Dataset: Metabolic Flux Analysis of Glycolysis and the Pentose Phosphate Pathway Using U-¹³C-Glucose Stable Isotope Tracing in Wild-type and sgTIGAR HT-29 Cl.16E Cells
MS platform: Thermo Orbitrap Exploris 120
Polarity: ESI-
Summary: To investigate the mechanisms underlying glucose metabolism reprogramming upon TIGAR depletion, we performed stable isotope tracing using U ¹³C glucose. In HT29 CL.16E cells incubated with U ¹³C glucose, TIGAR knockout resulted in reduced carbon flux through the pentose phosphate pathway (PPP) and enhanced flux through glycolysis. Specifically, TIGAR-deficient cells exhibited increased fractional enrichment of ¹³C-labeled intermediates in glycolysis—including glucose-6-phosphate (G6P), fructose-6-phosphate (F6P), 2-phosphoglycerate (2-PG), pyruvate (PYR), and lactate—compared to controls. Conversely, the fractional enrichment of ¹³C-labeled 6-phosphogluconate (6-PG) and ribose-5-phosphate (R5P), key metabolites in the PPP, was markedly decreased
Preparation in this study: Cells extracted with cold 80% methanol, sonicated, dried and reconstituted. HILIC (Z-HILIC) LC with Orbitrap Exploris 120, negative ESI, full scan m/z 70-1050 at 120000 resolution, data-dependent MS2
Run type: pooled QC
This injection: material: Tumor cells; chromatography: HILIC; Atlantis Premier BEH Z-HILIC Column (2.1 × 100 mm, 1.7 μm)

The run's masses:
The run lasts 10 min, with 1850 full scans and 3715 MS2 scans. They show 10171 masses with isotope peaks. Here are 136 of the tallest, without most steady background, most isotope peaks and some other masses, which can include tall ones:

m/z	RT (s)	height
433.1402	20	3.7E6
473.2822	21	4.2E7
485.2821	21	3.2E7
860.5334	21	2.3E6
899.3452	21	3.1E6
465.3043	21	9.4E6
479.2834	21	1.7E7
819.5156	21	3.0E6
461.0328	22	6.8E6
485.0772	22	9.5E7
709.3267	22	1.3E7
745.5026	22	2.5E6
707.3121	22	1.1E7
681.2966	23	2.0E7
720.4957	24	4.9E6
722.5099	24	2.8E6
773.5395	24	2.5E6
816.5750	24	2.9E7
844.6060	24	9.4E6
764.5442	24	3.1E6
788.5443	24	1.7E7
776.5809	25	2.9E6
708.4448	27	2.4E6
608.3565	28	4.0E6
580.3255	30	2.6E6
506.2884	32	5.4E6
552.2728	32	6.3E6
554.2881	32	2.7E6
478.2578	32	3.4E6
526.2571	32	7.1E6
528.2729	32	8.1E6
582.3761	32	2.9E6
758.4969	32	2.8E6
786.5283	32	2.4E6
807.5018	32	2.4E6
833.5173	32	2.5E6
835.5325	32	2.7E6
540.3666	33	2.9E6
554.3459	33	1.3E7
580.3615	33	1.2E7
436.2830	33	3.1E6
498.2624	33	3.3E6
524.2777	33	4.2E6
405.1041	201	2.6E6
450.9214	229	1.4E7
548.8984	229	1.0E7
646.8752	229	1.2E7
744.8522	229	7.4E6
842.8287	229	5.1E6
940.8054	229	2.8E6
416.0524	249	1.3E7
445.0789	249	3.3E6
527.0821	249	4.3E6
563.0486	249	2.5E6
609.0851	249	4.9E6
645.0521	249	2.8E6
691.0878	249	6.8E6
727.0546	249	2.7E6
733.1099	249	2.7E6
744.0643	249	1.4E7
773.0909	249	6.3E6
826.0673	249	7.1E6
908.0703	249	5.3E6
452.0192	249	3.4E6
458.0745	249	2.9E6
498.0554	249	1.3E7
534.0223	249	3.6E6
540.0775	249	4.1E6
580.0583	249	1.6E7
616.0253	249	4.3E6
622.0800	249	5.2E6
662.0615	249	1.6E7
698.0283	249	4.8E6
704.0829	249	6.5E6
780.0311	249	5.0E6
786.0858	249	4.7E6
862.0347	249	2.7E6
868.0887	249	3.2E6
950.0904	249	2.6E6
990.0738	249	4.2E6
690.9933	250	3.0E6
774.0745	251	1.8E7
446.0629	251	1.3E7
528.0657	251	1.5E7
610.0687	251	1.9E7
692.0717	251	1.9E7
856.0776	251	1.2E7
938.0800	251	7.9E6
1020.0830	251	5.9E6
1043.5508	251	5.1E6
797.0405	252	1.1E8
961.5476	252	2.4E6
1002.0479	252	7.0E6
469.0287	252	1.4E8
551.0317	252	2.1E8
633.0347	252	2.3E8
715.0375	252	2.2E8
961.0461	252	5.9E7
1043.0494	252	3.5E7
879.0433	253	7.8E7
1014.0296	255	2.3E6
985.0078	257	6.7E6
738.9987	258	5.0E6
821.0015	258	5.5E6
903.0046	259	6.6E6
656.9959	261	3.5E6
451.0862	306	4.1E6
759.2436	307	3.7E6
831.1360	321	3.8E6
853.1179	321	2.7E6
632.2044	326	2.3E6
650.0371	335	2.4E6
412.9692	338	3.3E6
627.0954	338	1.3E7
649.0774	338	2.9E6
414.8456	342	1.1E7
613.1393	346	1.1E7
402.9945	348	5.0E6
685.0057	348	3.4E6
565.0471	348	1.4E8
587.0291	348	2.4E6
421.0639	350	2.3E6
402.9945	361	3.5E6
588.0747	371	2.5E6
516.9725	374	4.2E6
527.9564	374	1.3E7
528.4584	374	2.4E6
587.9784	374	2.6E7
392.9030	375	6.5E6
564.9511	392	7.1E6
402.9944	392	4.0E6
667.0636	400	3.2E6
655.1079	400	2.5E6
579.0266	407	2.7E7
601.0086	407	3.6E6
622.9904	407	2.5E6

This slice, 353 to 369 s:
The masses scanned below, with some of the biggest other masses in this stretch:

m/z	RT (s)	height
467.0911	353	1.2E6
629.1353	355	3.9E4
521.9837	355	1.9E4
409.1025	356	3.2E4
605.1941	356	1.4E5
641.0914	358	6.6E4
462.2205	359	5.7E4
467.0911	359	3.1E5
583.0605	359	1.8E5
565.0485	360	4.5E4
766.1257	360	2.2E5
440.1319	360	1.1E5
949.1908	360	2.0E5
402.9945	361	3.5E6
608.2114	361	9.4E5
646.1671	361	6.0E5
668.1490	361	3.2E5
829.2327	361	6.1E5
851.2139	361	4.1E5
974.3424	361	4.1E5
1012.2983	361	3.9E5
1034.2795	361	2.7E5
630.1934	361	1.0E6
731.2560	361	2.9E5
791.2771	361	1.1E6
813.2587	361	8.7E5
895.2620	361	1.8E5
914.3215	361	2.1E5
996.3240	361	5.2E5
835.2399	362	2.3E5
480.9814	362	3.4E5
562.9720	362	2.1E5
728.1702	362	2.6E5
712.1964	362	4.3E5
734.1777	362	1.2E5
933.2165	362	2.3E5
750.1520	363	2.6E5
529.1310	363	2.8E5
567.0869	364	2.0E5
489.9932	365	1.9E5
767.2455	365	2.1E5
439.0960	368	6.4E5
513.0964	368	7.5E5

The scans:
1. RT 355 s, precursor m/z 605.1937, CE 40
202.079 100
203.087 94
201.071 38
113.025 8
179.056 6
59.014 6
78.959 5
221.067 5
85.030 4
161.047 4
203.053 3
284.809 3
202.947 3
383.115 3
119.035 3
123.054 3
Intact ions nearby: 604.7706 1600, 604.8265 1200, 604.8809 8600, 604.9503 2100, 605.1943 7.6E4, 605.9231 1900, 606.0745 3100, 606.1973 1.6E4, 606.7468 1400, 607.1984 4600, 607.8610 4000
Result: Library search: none. No formula scored well. By mass alone: 113.025 C5H5O3-, 59.014 C2H3O2-.

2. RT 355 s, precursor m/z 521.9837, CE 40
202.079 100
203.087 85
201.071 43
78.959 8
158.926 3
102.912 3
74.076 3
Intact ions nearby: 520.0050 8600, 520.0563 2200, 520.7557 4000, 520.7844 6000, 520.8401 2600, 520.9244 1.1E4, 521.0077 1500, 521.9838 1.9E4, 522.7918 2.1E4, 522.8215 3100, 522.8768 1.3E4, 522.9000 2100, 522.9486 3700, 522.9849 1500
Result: Composition C10H15N5O14P3-; not identified further.

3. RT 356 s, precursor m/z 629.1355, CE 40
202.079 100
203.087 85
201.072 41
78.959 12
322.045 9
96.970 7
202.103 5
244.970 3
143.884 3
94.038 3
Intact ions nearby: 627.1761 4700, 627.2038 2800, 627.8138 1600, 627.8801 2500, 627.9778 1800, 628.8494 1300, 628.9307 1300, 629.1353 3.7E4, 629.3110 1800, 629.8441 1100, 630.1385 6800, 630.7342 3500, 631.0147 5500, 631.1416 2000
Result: Likely formula C20H31N4O17P ([M-H]-, ion C20H30N4O17P-).
Peak formulas, by exact mass: m/z 78.959 O3P-; m/z 96.970 H2O4P-; m/z 322.045 C9H13N3O8P-
Structure candidates for C20H31N4O17P [M-H]-, most likely first: CMP-N-glycoloyl-beta-neuraminic acid, Nc1ccn(C2OC(COP(=O)(O)OC3(C(=O)O)CC(O)C(NC(=O)CO)C(C(O)C(O)CO)O3)C(O)C2O)c(=O)n1 (0.39); Nc1ccn(C2OC(COP(=O)(O)O)C(OC(=O)C3(O)CC(O)C(NC(=O)CO)C(C(O)C(O)CO)O3)C2O)c(=O)n1 (0.05); Nc1ccn(C2OC(COP(=O)(O)OCC(O)C(O)C3OC(O)(C(=O)O)CC(O)C3NC(=O)CO)C(O)C2O)c(=O)n1 (0.04); something else (0.52)

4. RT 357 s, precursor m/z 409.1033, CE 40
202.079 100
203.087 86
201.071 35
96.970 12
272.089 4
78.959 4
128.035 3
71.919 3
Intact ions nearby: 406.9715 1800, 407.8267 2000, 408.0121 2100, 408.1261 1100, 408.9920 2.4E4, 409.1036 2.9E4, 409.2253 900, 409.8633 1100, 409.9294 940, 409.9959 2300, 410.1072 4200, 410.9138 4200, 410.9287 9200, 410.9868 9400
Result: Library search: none. No formula scored well.

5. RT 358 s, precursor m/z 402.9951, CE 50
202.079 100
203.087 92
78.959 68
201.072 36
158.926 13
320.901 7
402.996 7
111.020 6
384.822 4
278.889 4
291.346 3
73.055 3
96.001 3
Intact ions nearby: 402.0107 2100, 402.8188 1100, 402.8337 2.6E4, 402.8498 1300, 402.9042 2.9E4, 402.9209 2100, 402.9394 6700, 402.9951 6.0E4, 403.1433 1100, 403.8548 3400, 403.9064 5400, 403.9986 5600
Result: Composition C9H13N2O12P2-; not identified further. Much of the strong signal is not assigned to this ion. The spectrum may be mixed.

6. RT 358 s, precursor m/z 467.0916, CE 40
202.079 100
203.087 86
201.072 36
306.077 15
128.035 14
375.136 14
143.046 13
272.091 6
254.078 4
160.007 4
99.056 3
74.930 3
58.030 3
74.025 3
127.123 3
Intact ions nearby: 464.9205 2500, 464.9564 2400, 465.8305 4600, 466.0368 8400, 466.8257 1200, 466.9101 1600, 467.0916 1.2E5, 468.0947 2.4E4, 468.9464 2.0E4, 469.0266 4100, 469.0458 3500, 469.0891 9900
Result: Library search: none. Candidate ion formulas, none certain: C23H19N2O7S-, score 0.85. Top candidate: [M-H]- of C23H20N2O7S. If C23H19N2O7S-: fragment formulas: 375.136 C22H19N2O4-, 306.077 C18H12NO4-, 143.046 C5H7N2O3-, 128.035 C5H6NO3-.

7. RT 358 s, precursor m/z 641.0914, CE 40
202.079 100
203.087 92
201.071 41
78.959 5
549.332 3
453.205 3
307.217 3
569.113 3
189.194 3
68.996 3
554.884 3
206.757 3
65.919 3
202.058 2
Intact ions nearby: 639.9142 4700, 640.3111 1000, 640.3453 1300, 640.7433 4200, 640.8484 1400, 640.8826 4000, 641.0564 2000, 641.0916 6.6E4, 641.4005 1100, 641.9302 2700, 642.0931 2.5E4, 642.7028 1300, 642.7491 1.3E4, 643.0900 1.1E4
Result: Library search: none. Candidate ion formulas, none certain: C27H26ClO16-, score 0.08.

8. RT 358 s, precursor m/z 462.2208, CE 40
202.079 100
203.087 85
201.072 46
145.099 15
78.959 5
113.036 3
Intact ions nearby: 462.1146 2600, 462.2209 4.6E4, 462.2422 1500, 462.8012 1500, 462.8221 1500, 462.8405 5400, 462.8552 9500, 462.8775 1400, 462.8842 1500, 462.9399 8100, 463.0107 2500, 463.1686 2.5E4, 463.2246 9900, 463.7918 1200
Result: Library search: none. Candidate ion formulas, none certain: C20H37N3O5PS-, score 0.28. By mass alone: 145.099 C6H13N2O2-.

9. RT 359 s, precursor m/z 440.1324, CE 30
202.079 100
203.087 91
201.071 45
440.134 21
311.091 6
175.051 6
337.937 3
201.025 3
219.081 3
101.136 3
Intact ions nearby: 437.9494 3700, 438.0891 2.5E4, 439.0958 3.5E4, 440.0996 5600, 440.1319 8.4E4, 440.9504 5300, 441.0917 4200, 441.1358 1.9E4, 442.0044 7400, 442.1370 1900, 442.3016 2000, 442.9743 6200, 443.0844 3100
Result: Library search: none. No formula scored well.

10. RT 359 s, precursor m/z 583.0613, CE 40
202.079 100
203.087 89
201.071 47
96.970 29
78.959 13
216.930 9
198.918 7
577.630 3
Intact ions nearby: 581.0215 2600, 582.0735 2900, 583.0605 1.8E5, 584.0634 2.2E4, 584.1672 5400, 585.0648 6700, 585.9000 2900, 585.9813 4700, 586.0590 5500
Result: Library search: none. Candidate ion formulas, none certain: C12H29N2O18P2S-, score 0.68. If C12H29N2O18P2S-: assigned product ions: 96.970 H2O4P-, 78.959 O3P-.

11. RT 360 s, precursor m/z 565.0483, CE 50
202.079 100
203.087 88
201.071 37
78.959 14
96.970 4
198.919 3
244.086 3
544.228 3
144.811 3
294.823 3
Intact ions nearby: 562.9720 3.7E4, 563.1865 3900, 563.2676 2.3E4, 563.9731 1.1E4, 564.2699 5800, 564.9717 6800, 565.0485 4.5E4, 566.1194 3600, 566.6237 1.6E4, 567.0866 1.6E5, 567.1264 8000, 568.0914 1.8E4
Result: Likely formula C15H24N2O17P2 ([M-H]-, ion C15H23N2O17P2-). Class: Pyrimidine nucleotides.
Peak formulas, by exact mass: m/z 78.959 O3P-; m/z 96.970 H2O4P-

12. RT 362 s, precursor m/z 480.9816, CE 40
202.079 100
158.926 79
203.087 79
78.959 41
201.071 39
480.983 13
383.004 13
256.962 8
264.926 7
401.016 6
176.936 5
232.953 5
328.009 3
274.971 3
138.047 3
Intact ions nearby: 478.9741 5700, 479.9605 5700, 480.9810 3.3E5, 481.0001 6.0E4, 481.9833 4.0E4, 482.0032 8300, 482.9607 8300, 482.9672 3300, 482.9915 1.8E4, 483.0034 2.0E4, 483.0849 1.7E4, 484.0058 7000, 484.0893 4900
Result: Tentatively TTP, Cc1cn(C2CC(O)C(COP(=O)(O)OP(=O)(O)OP(=O)(O)O)O2)c(=O)[nH]c1=O (C10H17N2O14P3, [M-H]-).
Peak formulas, by exact mass: m/z 78.959 O3P-; m/z 256.962 C5H7O8P2-; m/z 401.016 C10H15N2O11P2-; m/z 480.983 C10H16N2O14P3- (precursor)
Structure candidates for C10H17N2O14P3 [M-H]-, most likely first: TTP, Cc1cn(C2CC(O)C(COP(=O)(O)OP(=O)(O)OP(=O)(O)O)O2)c(=O)[nH]c1=O (0.52); COc1ccn(C2CC(O)C(COP(=O)(O)OP(=O)(O)OP(=O)(O)O)O2)c(=O)n1 (0.05); Cn1cc(C2CC(O)C(COP(=O)(O)OP(=O)(O)OP(=O)(O)O)O2)c(=O)[nH]c1=O (0.04); O=c1nc(O)c(CO)cn1C1CCC(COP(=O)(O)OP(=O)(O)OP(=O)(O)O)O1 (in silico) (0.03); something else (0.36)

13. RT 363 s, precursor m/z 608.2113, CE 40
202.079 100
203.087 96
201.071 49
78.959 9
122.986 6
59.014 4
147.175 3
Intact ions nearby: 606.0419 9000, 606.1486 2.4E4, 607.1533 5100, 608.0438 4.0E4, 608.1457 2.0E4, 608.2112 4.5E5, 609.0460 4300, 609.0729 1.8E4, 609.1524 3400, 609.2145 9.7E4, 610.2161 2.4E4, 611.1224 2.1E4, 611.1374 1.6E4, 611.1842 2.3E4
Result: Level 4: C25H39NO14P-.
Peak formulas, by exact mass: m/z 59.014 C2H3O2-; m/z 78.959 O3P-; m/z 122.986 C2H4O4P-

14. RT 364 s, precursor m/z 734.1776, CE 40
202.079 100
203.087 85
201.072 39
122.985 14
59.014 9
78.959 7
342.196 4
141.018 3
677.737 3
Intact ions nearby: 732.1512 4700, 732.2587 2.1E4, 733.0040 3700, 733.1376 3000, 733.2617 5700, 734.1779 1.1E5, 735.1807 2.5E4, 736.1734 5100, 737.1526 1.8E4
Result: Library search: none. No formula scored well. By mass alone: 59.014 C2H3O2-.

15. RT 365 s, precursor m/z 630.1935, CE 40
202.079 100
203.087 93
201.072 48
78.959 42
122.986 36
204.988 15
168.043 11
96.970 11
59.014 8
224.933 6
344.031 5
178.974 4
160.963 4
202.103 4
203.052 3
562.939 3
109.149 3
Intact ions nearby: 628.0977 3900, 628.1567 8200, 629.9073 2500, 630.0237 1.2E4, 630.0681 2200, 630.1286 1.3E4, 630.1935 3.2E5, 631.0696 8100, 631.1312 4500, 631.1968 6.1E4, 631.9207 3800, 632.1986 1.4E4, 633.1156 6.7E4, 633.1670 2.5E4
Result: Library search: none. Candidate ion formulas, none certain: C19H41N3O16PS-, score 0.32. By mass alone: 59.014 C2H3O2-.

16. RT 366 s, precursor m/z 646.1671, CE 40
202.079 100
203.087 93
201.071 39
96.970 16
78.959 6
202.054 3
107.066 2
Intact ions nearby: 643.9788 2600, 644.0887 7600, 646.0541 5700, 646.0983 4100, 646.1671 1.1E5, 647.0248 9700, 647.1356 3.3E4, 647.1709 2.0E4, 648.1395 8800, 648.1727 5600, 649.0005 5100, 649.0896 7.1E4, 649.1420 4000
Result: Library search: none. Candidate ion formulas, none certain: C23H38NO16P2-, score 0.83. If C23H38NO16P2-: assigned ions: 96.970 H2O4P-, 78.959 O3P-.

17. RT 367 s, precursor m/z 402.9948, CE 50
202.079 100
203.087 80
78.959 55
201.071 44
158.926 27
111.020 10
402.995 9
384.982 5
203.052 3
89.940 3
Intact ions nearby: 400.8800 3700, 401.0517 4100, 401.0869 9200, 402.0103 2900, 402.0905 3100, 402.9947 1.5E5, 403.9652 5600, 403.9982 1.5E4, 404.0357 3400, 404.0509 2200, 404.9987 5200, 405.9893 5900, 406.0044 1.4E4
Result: Composition C9H13N2O12P2-; not identified further. Much of the strong signal is not assigned to this ion.

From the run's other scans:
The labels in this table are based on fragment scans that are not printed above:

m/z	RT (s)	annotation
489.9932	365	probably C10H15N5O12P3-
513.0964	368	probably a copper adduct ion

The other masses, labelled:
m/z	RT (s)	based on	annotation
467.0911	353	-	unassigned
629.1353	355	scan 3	probably C20H31N4O17P [M-H]-
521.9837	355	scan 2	probably C10H15N5O14P3-
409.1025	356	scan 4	unassigned
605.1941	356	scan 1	unassigned
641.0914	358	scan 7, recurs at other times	unassigned (perhaps background, or a peak's tail)
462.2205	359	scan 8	unassigned
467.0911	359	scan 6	unassigned
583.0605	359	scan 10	unassigned
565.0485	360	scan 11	probably C15H24N2O17P2 [M-H]-
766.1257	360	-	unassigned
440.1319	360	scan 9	unassigned
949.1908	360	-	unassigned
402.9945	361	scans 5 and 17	probably C9H13N2O12P2- (the spectrum may be mixed)
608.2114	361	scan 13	C25H39NO14P-
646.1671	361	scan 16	unassigned
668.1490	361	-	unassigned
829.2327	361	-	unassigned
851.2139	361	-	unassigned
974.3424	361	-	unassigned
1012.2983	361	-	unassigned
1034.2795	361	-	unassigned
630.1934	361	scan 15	unassigned
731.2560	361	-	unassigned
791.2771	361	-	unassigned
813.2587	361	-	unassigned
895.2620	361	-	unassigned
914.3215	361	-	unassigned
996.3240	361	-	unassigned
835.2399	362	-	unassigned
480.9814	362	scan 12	tentatively TTP, C10H17N2O14P3 [M-H]-
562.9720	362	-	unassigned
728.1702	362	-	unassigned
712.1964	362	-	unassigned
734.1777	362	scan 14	unassigned
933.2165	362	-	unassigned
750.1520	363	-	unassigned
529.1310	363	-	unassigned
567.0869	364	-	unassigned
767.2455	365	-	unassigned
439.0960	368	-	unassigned